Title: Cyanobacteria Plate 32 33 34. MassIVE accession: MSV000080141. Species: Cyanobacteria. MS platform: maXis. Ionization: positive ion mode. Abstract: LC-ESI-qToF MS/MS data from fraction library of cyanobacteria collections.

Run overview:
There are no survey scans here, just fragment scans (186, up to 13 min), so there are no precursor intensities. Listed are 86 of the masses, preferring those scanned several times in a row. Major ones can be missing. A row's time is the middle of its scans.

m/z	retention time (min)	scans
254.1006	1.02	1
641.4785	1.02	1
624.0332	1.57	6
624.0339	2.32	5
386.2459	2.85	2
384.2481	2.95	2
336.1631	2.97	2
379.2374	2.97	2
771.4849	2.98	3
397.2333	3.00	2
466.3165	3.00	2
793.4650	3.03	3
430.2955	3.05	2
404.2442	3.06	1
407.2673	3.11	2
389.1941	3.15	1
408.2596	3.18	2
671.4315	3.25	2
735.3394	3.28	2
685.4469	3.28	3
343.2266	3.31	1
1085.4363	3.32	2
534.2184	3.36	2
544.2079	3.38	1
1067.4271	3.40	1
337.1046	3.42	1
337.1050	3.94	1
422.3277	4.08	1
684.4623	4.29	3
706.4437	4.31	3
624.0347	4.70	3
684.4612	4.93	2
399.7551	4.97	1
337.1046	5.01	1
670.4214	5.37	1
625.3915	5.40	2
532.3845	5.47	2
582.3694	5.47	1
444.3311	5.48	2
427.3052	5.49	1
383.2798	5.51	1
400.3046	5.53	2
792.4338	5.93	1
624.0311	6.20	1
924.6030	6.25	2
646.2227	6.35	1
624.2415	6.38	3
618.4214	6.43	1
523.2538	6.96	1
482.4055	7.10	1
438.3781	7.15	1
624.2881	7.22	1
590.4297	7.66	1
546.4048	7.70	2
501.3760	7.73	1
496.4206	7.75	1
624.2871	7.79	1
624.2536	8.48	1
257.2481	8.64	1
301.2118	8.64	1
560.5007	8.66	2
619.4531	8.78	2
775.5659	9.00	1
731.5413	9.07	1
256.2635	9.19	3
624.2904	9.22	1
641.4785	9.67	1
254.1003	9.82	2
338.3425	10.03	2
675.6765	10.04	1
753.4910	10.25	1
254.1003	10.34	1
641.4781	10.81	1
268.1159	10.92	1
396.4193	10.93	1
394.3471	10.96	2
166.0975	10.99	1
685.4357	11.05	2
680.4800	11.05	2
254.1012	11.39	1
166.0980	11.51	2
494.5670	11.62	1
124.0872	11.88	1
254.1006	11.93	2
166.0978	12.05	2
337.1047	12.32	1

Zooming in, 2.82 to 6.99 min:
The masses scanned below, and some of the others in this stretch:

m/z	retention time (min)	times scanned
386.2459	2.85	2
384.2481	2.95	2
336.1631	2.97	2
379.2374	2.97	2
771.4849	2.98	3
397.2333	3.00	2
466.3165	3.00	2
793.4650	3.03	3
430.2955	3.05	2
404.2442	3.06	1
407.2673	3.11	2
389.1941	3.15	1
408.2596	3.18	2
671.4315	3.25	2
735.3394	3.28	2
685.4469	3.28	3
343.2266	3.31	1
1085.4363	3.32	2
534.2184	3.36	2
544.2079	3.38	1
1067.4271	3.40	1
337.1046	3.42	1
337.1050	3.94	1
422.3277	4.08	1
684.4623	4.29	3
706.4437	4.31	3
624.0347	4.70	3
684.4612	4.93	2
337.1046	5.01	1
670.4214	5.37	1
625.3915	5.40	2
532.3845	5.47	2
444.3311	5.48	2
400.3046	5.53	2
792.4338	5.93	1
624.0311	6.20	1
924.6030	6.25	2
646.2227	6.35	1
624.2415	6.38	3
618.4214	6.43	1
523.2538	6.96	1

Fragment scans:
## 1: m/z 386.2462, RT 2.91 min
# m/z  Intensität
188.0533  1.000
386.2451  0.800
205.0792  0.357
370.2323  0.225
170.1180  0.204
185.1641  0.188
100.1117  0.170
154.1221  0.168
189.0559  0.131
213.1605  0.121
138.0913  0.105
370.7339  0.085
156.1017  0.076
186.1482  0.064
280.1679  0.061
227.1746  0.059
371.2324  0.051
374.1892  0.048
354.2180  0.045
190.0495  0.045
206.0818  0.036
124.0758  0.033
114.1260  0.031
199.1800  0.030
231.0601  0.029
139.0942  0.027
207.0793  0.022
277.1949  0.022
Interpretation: By mass alone: 170.1180 C9H16NO2+, 100.1117 C6H14N+. Formula: undetermined. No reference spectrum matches.

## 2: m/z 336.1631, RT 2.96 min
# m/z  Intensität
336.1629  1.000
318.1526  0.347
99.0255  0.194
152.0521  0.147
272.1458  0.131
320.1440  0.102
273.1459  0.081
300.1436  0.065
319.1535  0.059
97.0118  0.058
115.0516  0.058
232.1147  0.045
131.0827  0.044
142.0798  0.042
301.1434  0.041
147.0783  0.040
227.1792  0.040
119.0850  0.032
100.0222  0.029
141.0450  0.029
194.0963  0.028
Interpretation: Ion formula probably C18H26NO3S+. (p = 0.60).
Peak formulas, by exact mass:
336.1629 = C18H26NO3S+ (precursor)
320.1440 = C18H24O3S+•
318.1526 = C18H24NO2S+
272.1458 = C17H22NS+
232.1147 = C14H18NS+
227.1792 = C17H23+
152.0521 = C8H10NS+
119.0850 = C9H11+
100.0222 = C4H6NS+
99.0255 = C5H7S+

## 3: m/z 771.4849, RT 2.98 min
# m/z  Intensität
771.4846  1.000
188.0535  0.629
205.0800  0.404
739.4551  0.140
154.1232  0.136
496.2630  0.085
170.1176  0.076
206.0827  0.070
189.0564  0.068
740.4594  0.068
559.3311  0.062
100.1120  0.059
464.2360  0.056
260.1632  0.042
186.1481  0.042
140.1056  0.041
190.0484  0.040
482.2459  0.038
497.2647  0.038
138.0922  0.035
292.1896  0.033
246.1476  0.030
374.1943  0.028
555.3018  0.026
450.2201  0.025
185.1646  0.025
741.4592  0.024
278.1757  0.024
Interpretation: C41H67N6O6S+; most likely C41H66N6O6S as [M+H]+. No structure assigned. (p = 0.98).
Peak formulas, by exact mass:
771.4846 = C41H67N6O6S+ (precursor)
739.4551 = C40H63N6O5S+
559.3311 = C30H47N4O4S+
555.3018 = C30H43N4O4S+
496.2630 = C28H38N3O3S+
464.2360 = C27H34N3O2S+
292.1896 = C17H26NO3+
205.0800 = C11H13N2S+
188.0535 = C11H10NS+
186.1481 = C10H20NO2+
170.1176 = C9H16NO2+
154.1232 = C9H16NO+
138.0922 = C8H12NO+
100.1120 = C6H14N+

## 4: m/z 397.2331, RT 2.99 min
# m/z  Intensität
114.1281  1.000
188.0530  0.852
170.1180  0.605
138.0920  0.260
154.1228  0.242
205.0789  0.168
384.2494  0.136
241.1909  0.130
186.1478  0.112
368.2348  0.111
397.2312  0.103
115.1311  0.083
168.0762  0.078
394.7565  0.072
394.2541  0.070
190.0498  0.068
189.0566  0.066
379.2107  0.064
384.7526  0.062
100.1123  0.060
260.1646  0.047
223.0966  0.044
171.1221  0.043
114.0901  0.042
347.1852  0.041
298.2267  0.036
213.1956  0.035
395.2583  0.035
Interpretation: By mass alone: 170.1180 C9H16NO2+, 168.0762 C7H10N3O2+, 138.0920 C8H12NO+, 114.1281 C7H16N+, 100.1123 C6H14N+. Formula: undetermined. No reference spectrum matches.

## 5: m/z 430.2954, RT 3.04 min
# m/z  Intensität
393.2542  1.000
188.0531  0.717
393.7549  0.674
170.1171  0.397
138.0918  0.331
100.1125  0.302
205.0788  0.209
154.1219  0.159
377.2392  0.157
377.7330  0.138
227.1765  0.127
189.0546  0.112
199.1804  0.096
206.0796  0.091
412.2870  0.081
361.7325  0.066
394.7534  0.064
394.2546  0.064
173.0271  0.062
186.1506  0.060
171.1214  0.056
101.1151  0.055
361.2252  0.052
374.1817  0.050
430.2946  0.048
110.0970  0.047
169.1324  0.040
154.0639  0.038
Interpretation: Ion formula probably C26H40NO4+. This scan alone may not settle the call. Much of the strong signal is not assigned to this ion.

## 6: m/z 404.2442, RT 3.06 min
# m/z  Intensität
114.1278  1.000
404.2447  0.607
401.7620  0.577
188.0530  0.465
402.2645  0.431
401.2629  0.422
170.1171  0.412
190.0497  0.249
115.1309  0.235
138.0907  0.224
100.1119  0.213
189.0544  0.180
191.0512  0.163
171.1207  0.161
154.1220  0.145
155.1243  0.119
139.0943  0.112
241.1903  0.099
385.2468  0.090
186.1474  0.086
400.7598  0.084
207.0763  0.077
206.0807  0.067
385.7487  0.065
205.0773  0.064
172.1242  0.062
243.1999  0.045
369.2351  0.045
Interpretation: By mass alone: 114.1278 C7H16N+, 100.1119 C6H14N+. Formula: undetermined. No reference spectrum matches.

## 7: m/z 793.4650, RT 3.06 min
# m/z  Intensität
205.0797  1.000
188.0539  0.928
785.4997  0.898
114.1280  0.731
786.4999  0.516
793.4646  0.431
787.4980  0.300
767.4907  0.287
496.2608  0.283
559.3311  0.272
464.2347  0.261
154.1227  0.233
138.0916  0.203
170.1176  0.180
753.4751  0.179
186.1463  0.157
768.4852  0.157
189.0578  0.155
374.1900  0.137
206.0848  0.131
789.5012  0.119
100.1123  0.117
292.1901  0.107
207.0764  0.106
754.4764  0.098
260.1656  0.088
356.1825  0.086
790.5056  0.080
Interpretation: Comes out with scan 3, and the two masses fit one molecule, C41H66N6O6S, as [M+H]+ there and [M+Na]+ here. So this ion is probably C41H66N6NaO6S+.
Peak formulas, by exact mass:
793.4646 = C41H66N6NaO6S+ (precursor)
260.1656 = C16H22NO2+
207.0764 = C10H11N2O3+
170.1176 = C9H16NO2+
154.1227 = C9H16NO+
138.0916 = C8H12NO+
114.1280 = C7H16N+
100.1123 = C6H14N+
Possible structures for C41H66N6O6S [M+Na]+ (probability):
CCC(C)C(C(CC(=O)N1CCCC1C(OC)C(C)C(=O)NC(Cc1ccccc1)c1nccs1)OC)N(C)C(=O)C(NC(=O)C(NC)C(C)C)C(C)C 0.37
CCC(C)C(C(CC(=O)N1CCCC1C(OC)C(C)C(=O)NC(Cc1ccccc1)c1nccs1)OC)N(C)C(=O)C(NC(=O)C(C)(C)CNC)C(C)C 0.11
something else 0.52

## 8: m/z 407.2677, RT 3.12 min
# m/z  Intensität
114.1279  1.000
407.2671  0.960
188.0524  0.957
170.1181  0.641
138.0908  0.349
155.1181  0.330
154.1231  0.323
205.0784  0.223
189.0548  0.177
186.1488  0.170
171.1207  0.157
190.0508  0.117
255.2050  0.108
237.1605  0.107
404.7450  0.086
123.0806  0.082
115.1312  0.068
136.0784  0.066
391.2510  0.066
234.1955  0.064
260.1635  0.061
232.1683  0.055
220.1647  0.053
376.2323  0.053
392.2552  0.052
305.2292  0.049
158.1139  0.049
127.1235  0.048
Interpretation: By mass alone: 170.1181 C9H16NO2+, 154.1231 C9H16NO+, 114.1279 C7H16N+. Formula: undetermined. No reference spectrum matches.

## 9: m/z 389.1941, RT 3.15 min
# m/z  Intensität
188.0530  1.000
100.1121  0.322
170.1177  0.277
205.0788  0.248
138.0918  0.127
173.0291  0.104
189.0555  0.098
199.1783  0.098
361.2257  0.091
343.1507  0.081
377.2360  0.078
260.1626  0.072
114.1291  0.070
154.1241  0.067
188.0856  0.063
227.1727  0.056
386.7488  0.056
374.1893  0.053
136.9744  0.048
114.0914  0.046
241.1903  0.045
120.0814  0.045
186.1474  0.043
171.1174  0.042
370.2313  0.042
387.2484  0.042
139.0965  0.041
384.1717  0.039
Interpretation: Ion formula probably C20H30NaO6+. This scan alone may not settle the call. Much of the strong signal is not assigned to this ion.

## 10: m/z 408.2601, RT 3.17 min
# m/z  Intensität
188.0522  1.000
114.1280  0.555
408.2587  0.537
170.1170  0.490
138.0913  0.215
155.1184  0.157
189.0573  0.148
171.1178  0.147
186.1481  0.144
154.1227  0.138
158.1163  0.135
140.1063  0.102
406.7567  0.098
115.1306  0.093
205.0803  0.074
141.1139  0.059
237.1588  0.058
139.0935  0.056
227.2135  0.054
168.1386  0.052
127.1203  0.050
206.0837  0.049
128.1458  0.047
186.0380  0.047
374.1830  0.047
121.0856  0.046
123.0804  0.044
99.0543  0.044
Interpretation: By mass alone: 155.1184 C8H15N2O+, 114.1280 C7H16N+. Formula: undetermined. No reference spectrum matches.

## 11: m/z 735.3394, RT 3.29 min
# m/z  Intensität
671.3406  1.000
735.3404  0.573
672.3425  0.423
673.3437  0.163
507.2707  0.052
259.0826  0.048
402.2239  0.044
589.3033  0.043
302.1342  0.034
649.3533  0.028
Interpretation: C37H52N4NaO8S+; most likely C37H52N4O8S as [M+Na]+. No structure assigned. This ion alone may not settle the call. (p = 0.79)

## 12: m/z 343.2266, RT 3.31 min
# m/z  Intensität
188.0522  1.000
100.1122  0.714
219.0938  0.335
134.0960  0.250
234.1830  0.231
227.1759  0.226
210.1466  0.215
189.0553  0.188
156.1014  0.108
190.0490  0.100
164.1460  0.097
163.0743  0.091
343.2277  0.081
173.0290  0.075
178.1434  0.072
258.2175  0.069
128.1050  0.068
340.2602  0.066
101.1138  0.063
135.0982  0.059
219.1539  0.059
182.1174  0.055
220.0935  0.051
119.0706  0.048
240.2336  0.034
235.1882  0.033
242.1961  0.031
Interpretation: By mass alone: 134.0960 C9H12N+, 100.1122 C6H14N+. Formula: undetermined. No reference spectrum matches.

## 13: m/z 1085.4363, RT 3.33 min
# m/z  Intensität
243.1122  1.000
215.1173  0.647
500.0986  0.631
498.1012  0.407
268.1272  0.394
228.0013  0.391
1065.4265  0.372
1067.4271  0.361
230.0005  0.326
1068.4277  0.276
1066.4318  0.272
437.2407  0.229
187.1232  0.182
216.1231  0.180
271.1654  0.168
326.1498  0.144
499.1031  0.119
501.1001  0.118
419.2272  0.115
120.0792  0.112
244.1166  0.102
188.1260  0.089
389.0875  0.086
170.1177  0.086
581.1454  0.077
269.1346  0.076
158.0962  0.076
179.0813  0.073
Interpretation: Neutral losses: H2O to 1067.4271, HF to 1065.4265. By mass alone: 158.0962 C11H12N+. Formula: undetermined. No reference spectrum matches.

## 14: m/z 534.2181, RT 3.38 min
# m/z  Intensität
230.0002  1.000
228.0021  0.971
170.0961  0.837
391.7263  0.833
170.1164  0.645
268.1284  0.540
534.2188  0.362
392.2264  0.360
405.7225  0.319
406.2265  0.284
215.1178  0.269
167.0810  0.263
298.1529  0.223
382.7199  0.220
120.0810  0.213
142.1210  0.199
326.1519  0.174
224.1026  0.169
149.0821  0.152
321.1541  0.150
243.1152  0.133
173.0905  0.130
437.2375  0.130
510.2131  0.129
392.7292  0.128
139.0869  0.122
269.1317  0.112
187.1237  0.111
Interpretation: By mass alone: 170.0961 C12H12N+, 139.0869 C7H11N2O+, 120.0810 C8H10N+. Formula: undetermined. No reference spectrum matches.

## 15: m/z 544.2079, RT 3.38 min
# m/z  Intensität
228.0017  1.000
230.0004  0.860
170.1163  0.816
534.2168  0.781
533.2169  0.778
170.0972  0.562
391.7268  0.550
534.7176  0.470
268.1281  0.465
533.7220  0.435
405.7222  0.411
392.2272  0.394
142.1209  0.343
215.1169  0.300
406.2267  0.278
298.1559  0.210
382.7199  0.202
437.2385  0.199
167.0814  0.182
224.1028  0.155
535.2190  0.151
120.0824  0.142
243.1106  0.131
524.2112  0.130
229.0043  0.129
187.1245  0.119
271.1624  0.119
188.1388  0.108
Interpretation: By mass alone: 170.0972 C12H12N+. Formula: undetermined. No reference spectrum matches.

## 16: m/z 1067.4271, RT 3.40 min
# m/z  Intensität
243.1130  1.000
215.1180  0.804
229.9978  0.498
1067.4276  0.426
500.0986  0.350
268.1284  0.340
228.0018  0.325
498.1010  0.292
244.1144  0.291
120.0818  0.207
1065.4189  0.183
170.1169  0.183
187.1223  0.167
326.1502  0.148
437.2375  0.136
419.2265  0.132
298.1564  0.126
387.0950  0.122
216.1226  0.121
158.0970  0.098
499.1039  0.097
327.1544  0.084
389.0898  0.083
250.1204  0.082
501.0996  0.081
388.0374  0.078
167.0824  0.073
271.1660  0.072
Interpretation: By mass alone: 158.0970 C11H12N+, 120.0818 C8H10N+. Formula: undetermined. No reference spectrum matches.

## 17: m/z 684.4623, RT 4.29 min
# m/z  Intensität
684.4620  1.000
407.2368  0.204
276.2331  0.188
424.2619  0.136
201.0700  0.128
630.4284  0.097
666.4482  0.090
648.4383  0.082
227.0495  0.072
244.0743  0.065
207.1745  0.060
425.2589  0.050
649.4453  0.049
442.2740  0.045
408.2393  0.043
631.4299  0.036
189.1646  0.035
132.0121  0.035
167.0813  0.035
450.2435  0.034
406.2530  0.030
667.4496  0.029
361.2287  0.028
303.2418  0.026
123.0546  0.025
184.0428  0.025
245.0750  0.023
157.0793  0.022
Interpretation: Neutral losses: H2O to 666.4482, 2 H2O to 648.4383, 3 H2O to 630.4284. Formula: undetermined. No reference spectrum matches.

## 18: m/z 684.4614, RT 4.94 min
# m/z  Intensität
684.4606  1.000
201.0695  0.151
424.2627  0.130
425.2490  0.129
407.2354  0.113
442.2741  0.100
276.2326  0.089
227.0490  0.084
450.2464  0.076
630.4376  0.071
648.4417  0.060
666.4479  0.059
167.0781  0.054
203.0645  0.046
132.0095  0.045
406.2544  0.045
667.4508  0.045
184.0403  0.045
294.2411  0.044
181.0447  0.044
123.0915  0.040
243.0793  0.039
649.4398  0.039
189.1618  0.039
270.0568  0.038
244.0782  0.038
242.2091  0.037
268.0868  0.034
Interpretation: Neutral losses: H2O to 666.4479, 2 H2O to 648.4417. By mass alone: 123.0915 C7H11N2+. Formula: undetermined. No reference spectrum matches.

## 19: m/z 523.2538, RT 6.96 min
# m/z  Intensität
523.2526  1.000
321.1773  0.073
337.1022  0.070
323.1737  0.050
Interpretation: Ion formula probably C26H36N4NaO6+. (p = 0.51)

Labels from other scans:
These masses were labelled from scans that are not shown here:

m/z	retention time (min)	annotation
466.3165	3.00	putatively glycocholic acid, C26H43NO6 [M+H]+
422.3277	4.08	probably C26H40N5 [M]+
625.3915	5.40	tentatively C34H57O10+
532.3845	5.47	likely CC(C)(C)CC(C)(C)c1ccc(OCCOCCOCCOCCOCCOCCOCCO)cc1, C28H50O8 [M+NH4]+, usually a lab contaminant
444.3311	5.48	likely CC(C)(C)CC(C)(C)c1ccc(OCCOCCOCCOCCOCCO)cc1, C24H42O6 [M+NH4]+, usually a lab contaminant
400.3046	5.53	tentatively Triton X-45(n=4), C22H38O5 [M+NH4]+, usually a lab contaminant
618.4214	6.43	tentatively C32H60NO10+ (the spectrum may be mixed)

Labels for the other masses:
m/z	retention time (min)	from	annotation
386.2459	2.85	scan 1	no label
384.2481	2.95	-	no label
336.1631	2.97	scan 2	tentatively C18H26NO3S+
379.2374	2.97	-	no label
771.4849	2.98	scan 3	probably C41H66N6O6S [M+H]+
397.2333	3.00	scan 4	no label
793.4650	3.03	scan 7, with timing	probably [M+Na]+ of the molecule that gives 771.4849 (C41H66N6O6S)
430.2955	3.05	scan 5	tentatively C26H40NO4+ (the spectrum may be mixed)
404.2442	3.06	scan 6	no label
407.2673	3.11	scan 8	no label
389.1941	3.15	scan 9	tentatively C20H30NaO6+ (the spectrum may be mixed)
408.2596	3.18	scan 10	no label
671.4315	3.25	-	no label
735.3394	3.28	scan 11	probably C37H52N4O8S [M+Na]+
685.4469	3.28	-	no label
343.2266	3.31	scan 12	no label
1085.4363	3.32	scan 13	no label
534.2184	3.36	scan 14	no label
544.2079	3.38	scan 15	no label
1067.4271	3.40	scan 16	no label
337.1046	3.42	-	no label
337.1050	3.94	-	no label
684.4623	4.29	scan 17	no label
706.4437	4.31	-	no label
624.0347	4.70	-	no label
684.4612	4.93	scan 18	no label
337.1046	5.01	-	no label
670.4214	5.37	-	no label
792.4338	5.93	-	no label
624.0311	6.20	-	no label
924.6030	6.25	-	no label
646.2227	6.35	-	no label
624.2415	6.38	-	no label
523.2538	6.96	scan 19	tentatively C26H36N4NaO6+

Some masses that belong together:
- At 2.98 min, 2 masses probably come from one molecule, C41H66N6O6S: 771.4849 [M+H]+ and 793.4650 [M+Na]+.